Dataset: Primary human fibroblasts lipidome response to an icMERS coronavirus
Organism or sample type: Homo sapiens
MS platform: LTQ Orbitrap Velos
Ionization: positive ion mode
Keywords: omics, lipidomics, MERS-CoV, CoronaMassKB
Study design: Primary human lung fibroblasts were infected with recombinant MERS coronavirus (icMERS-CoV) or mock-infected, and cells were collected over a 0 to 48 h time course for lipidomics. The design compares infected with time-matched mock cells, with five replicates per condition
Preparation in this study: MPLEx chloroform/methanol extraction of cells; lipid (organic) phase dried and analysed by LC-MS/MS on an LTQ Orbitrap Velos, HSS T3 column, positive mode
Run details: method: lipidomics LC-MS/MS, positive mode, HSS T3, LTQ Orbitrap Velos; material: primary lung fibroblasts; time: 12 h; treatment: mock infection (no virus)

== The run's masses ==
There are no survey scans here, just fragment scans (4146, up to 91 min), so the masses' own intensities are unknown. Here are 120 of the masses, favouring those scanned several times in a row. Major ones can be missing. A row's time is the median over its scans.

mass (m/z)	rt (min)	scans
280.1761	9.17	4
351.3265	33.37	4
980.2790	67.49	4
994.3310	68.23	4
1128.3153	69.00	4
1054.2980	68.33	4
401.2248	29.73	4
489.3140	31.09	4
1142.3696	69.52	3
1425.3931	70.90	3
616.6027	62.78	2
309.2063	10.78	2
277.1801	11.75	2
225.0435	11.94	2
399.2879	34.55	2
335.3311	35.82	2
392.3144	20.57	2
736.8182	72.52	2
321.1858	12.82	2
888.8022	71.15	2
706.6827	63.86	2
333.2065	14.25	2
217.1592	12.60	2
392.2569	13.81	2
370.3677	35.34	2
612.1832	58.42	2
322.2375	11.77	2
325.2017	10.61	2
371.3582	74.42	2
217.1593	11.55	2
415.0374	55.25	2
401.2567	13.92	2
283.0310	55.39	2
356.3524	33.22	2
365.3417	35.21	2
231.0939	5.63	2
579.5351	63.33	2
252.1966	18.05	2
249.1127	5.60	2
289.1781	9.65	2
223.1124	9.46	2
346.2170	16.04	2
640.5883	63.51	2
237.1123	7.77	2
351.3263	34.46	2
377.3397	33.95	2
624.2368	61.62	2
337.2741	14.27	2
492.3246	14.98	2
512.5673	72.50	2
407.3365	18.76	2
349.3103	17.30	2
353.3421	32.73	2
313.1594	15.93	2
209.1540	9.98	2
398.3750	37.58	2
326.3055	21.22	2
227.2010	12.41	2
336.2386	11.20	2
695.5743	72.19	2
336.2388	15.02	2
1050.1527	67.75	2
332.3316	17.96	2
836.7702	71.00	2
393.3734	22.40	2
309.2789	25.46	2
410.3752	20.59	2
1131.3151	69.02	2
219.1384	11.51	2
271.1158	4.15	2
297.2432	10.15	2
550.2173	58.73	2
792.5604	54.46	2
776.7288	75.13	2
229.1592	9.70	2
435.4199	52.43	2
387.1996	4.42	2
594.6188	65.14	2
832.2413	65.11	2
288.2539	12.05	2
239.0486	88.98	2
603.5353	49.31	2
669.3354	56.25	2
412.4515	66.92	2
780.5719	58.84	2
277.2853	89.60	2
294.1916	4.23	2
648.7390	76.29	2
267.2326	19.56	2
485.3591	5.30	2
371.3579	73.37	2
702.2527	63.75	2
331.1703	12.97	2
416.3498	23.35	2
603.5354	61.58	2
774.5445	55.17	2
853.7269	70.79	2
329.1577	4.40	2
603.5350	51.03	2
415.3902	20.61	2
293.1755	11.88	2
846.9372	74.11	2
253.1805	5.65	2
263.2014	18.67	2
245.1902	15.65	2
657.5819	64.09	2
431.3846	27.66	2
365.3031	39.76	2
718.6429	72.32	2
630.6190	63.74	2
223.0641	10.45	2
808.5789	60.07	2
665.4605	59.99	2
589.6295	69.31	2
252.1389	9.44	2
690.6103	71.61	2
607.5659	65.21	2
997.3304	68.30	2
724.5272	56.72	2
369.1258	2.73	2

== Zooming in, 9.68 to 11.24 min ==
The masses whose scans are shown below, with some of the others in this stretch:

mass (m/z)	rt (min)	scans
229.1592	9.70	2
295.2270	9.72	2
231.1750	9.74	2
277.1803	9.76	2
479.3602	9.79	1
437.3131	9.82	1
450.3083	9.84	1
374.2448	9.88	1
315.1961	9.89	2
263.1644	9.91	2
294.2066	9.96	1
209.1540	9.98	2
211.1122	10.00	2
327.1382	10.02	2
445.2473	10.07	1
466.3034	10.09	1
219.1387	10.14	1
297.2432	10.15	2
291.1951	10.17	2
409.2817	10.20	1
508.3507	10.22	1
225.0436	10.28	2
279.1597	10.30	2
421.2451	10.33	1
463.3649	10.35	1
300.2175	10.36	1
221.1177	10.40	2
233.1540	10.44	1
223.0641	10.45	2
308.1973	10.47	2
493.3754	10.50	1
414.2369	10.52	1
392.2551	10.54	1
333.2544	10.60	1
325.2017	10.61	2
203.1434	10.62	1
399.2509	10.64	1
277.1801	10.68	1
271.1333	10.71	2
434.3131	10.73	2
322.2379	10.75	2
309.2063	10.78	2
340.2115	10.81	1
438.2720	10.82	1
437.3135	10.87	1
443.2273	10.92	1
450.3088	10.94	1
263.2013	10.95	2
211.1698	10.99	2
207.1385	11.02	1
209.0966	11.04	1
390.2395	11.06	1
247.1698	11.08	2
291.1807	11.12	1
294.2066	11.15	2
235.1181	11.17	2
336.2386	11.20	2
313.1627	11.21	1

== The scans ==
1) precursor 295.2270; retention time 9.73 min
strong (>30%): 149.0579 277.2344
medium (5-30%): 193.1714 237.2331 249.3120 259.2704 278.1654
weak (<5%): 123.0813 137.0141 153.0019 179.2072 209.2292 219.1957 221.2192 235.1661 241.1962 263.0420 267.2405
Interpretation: The ion is C18H31O3+. This scan alone may not settle the call. Some main peaks are unassigned, so the spectrum may be mixed.

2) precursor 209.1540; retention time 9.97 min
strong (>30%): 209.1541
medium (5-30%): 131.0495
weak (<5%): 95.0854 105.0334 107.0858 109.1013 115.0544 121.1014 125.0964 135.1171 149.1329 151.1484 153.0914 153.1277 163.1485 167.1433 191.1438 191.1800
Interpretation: Ion C13H21O2+, likely [M+H]+ of C13H20O2; structure open. Confidence 0.75.
Assigned peaks:
- 95.0854 C7H11+
- 105.0334 C7H5O+
- 107.0858 C8H11+
- 109.1013 C8H13+
- 121.1014 C9H13+ (C4H8O2 lost)
- 125.0964 C8H13O+ (C5H8O lost)
- 135.1171 C10H15+ (C3H6O2 lost)
- 149.1329 C11H17+ (C2H4O2 lost)
- 151.1484 C11H19+ (C2H2O2 lost)
- 153.0914 C9H13O2+ (C4H8 lost)
- 153.1277 C10H17O+ (C3H4O lost)
- 163.1485 C12H19+ (CH2O2 lost)
- 167.1433 C11H19O+ (C2H2O lost)
- 191.1438 C13H19O+ (H2O lost)
- 209.1541 C13H21O2+ (precursor)

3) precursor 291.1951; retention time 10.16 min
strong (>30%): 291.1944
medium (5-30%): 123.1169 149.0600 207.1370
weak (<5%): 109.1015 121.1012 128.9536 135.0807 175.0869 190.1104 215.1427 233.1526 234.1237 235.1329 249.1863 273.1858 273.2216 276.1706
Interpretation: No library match. No confident formula. Losses from the precursor: C4H8 to 235.1329. By mass alone: 135.0807 C9H11O+, 123.1169 C9H15+, 121.1012 C9H13+, 109.1015 C8H13+.

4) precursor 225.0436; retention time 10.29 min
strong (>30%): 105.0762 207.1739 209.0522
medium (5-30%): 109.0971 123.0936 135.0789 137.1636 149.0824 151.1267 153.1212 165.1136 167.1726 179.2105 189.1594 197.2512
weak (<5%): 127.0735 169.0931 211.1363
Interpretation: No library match. No confident formula. By mass alone: 149.0824 C7H9N4+.

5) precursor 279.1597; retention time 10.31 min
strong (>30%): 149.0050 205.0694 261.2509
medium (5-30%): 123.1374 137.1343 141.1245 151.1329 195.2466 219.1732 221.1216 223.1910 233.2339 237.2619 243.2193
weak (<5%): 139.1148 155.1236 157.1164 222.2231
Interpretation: The ion is C16H23O4+. This scan alone may not settle the call. Some main peaks are unassigned, so the spectrum may be mixed.

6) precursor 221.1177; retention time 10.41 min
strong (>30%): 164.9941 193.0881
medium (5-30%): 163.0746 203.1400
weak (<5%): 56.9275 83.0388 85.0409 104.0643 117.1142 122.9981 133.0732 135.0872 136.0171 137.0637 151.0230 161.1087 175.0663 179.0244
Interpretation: The ion is C13H17O3+. This scan alone may not settle the call. Some main peaks are unassigned, so the spectrum may be mixed.

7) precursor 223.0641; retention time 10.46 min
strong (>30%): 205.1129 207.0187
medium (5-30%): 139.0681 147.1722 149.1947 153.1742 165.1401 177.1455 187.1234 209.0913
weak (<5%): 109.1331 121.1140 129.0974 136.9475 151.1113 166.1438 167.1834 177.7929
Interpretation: Reads as siloxane background ion. This scan alone may not settle the call. Confidence 0.93.

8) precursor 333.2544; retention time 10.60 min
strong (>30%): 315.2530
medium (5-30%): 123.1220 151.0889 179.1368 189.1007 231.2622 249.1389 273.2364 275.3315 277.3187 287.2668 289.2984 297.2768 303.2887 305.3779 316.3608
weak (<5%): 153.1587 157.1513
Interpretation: Ion formula probably C20H33N2O2+. This scan alone may not settle the call. Some main peaks are unassigned, so the spectrum may be mixed.

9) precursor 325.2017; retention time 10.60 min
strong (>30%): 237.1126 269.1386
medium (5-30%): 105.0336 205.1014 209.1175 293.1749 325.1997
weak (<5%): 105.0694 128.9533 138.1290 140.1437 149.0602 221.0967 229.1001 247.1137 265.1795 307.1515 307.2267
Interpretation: Ion C18H29O5+, likely [M+H]+ of C18H28O5; structure open. This scan alone may not settle the call. Confidence 0.76.
Assigned peaks:
- 105.0336 C7H5O+
- 209.1175 C12H17O3+
- 237.1126 C13H17O4+ (C5H12O lost)
- 269.1386 C14H21O5+ (C4H8 lost)
- 293.1749 C17H25O4+ (CH4O lost)
- 325.1997 C18H29O5+ (precursor)

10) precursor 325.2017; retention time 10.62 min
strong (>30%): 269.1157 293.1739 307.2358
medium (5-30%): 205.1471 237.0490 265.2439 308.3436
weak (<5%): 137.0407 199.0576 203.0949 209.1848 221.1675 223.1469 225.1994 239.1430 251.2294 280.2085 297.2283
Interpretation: Ion formula probably C18H29O5+. This scan alone may not settle the call. Some main peaks are unassigned, so the spectrum may be mixed.

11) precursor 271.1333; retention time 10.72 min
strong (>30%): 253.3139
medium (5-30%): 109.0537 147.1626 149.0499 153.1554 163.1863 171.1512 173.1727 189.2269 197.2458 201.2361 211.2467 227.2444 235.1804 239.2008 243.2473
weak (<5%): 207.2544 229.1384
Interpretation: The ion is C17H19O3+. This scan alone may not settle the call. Some main peaks are unassigned, so the spectrum may be mixed.

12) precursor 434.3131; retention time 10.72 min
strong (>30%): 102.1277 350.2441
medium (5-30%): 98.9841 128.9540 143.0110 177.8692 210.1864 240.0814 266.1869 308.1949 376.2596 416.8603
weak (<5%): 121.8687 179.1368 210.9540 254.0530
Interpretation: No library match. No confident formula. By mass alone: 102.1277 C6H16N+.

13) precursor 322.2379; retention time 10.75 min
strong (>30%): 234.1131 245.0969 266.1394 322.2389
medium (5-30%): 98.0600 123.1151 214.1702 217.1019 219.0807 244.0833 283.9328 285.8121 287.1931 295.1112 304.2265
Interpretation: Ion formula probably C19H32NO3+. This scan alone may not settle the call.

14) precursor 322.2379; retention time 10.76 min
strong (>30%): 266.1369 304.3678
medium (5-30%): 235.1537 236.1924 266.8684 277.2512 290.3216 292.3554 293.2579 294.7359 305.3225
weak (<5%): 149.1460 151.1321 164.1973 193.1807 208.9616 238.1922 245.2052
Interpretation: Ion formula probably C19H32NO3+. Some main peaks are unassigned, so the spectrum may be mixed.

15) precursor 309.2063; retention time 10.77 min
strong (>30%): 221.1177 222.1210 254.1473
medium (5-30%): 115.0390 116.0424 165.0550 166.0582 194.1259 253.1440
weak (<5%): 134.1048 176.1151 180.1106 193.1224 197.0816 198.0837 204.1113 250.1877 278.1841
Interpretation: The ion is C18H29O4+. This scan alone may not settle the call. Some main peaks are unassigned, so the spectrum may be mixed.

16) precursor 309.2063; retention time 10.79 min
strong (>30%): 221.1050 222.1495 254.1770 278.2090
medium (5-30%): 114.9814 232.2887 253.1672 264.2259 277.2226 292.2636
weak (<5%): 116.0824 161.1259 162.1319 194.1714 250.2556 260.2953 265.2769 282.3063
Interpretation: The ion is C18H29O4+. This scan alone may not settle the call. Some main peaks are unassigned, so the spectrum may be mixed.

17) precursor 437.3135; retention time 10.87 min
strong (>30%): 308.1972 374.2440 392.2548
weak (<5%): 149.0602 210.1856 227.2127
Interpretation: Ion formula probably C23H41N4O4+. Confidence 0.54.
Assigned peaks:
- 210.1856 C13H24NO+
- 308.1972 C16H26N3O3+
- 374.2440 C21H32N3O3+
- 392.2548 C21H34N3O4+ (C2H7N lost)

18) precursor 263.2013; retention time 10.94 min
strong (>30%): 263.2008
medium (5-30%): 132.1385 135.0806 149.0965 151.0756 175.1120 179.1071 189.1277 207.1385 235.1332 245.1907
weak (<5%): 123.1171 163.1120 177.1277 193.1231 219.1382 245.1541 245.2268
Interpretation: Ion formula probably C17H27O2+. Confidence 0.89.
Assigned peaks:
- 123.1171 C9H15+
- 135.0806 C9H11O+
- 149.0965 C10H13O+
- 151.0756 C9H11O2+
- 163.1120 C11H15O+
- 175.1120 C12H15O+ (C5H12O lost)
- 177.1277 C12H17O+ (C5H10O lost)
- 179.1071 C11H15O2+ (C6H12 lost)
- 189.1277 C13H17O+ (C4H10O lost)
- 193.1231 C12H17O2+ (C5H10 lost)
- 207.1385 C13H19O2+ (C4H8 lost)
- 219.1382 C14H19O2+ (C3H8 lost)
- 245.1907 C17H25O+ (H2O lost)
- 263.2008 C17H27O2+ (precursor)

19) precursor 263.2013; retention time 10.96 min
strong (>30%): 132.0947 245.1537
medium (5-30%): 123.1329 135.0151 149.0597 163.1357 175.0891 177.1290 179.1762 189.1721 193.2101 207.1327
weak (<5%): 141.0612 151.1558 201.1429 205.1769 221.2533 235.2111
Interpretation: Ion formula probably C17H27O2+. This scan alone may not settle the call. Some main peaks are unassigned, so the spectrum may be mixed.

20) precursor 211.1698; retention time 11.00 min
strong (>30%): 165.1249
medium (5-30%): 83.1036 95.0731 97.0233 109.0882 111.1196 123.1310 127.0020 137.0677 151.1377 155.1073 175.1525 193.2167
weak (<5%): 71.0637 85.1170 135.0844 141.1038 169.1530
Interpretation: The ion is C13H23O2+. This scan alone may not settle the call. Some main peaks are unassigned, so the spectrum may be mixed.

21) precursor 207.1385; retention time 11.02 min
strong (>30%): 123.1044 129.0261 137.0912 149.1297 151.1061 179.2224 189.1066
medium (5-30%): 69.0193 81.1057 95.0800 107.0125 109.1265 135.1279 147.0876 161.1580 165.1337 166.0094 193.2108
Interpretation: Ion formula probably C13H19O2+. This scan alone may not settle the call. Some main peaks are unassigned, so the spectrum may be mixed.

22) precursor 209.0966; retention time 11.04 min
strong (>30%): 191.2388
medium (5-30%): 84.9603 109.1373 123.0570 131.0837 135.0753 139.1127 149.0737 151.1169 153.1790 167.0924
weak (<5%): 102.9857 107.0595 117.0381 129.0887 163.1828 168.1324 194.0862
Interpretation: The ion is C15H13O+. This scan alone may not settle the call. Some main peaks are unassigned, so the spectrum may be mixed.

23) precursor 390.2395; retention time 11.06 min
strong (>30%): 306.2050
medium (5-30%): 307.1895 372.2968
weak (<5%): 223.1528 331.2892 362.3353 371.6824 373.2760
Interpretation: The ion is C21H32N3O4+. This scan alone may not settle the call.

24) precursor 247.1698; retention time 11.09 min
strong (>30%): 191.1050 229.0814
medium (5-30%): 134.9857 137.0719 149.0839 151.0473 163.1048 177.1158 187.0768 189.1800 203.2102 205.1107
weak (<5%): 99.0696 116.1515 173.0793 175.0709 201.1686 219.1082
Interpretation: The ion is C16H23O2+. This scan alone may not settle the call. Some main peaks are unassigned, so the spectrum may be mixed.

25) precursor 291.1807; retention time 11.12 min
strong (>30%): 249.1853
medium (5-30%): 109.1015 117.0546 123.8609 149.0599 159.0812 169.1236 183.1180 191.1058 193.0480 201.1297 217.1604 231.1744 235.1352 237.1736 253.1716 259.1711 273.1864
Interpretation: Ion formula probably C14H27O6+. This ion alone may not settle the call.

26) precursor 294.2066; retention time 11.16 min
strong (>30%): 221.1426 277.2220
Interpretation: Ion formula probably C17H28NO3+. Some main peaks are unassigned, so the spectrum may be mixed.

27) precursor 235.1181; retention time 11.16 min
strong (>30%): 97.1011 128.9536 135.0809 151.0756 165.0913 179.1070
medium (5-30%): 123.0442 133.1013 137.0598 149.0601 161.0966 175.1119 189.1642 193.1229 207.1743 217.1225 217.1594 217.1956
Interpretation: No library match. No confident formula. By mass alone: 97.1011 C7H13+.

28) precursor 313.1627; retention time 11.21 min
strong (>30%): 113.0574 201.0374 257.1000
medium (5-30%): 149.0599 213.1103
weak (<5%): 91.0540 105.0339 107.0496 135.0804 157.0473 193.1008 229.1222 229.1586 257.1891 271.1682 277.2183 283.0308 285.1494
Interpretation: Ion C14H26NaO6+, likely [M+Na]+ of C14H26O6; structure open. Confidence 0.74.
Assigned peaks:
- 113.0574 C4H10NaO2+
- 149.0599 C9H9O2+
- 201.0374 C6H10NaO6+
- 213.1103 C9H18NaO4+
- 257.1000 C10H18NaO6+ (C4H8 lost)
Possible structures for C14H26O6 [M+Na]+ (probability):
- CC(C)(C)OC(=O)OCCCCOC(=O)OC(C)(C)C (in silico) 14%
- other 86%

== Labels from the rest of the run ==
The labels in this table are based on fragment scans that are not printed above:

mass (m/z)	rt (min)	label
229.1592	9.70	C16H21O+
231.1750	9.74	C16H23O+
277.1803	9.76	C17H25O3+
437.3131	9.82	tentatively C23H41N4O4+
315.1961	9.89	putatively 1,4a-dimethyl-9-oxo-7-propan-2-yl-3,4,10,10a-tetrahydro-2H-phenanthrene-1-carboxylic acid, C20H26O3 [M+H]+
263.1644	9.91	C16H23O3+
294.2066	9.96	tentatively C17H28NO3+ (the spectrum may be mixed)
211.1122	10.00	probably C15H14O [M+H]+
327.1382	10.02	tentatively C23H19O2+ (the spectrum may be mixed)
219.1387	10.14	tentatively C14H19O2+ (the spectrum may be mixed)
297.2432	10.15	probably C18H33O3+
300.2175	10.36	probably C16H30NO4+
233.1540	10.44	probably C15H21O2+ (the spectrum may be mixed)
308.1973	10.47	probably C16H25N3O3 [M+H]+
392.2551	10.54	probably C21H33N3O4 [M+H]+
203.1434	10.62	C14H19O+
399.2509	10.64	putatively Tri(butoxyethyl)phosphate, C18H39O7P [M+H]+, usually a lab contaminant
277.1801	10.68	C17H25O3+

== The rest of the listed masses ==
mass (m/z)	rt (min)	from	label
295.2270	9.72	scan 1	probably C18H31O3+ (the spectrum may be mixed)
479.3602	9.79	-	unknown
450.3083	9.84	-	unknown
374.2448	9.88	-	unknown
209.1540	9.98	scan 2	probably C13H20O2 [M+H]+
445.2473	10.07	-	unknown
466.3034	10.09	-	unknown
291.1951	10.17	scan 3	unknown
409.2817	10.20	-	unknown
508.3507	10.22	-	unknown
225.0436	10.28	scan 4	unknown
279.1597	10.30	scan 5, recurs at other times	probably C16H23O4+ (the spectrum may be mixed) (perhaps background, or a peak's tail)
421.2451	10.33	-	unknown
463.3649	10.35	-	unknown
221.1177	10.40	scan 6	probably C13H17O3+ (the spectrum may be mixed)
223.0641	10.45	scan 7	probably a siloxane background ion
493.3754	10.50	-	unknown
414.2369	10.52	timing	probably [M+Na]+ of the molecule that gives 392.2551 (C21H33N3O4)
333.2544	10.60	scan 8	tentatively C20H33N2O2+ (the spectrum may be mixed)
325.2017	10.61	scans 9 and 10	probably C18H28O5 [M+H]+
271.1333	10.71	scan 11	probably C17H19O3+ (the spectrum may be mixed)
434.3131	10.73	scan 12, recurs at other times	unknown (perhaps background, or a peak's tail)
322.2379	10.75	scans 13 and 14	tentatively C19H32NO3+
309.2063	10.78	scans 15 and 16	probably C18H29O4+ (the spectrum may be mixed)
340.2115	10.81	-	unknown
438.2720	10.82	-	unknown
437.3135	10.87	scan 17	tentatively C23H41N4O4+
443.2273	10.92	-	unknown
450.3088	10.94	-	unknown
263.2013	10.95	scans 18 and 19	tentatively C17H27O2+
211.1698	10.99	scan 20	probably C13H23O2+ (the spectrum may be mixed)
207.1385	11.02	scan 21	tentatively C13H19O2+ (the spectrum may be mixed)
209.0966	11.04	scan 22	probably C15H13O+ (the spectrum may be mixed)
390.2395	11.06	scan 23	probably C21H32N3O4+
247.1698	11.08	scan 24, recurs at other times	probably C16H23O2+ (the spectrum may be mixed) (perhaps background, or a peak's tail)
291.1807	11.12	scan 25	tentatively C14H27O6+
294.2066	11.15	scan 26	tentatively C17H28NO3+ (the spectrum may be mixed)
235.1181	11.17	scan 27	unknown
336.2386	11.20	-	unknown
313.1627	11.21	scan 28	probably C14H26O6 [M+Na]+

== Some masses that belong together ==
- At 10.54 min, 2 masses probably come from one molecule, C21H33N3O4: 392.2551 [M+H]+ and 414.2369 [M+Na]+.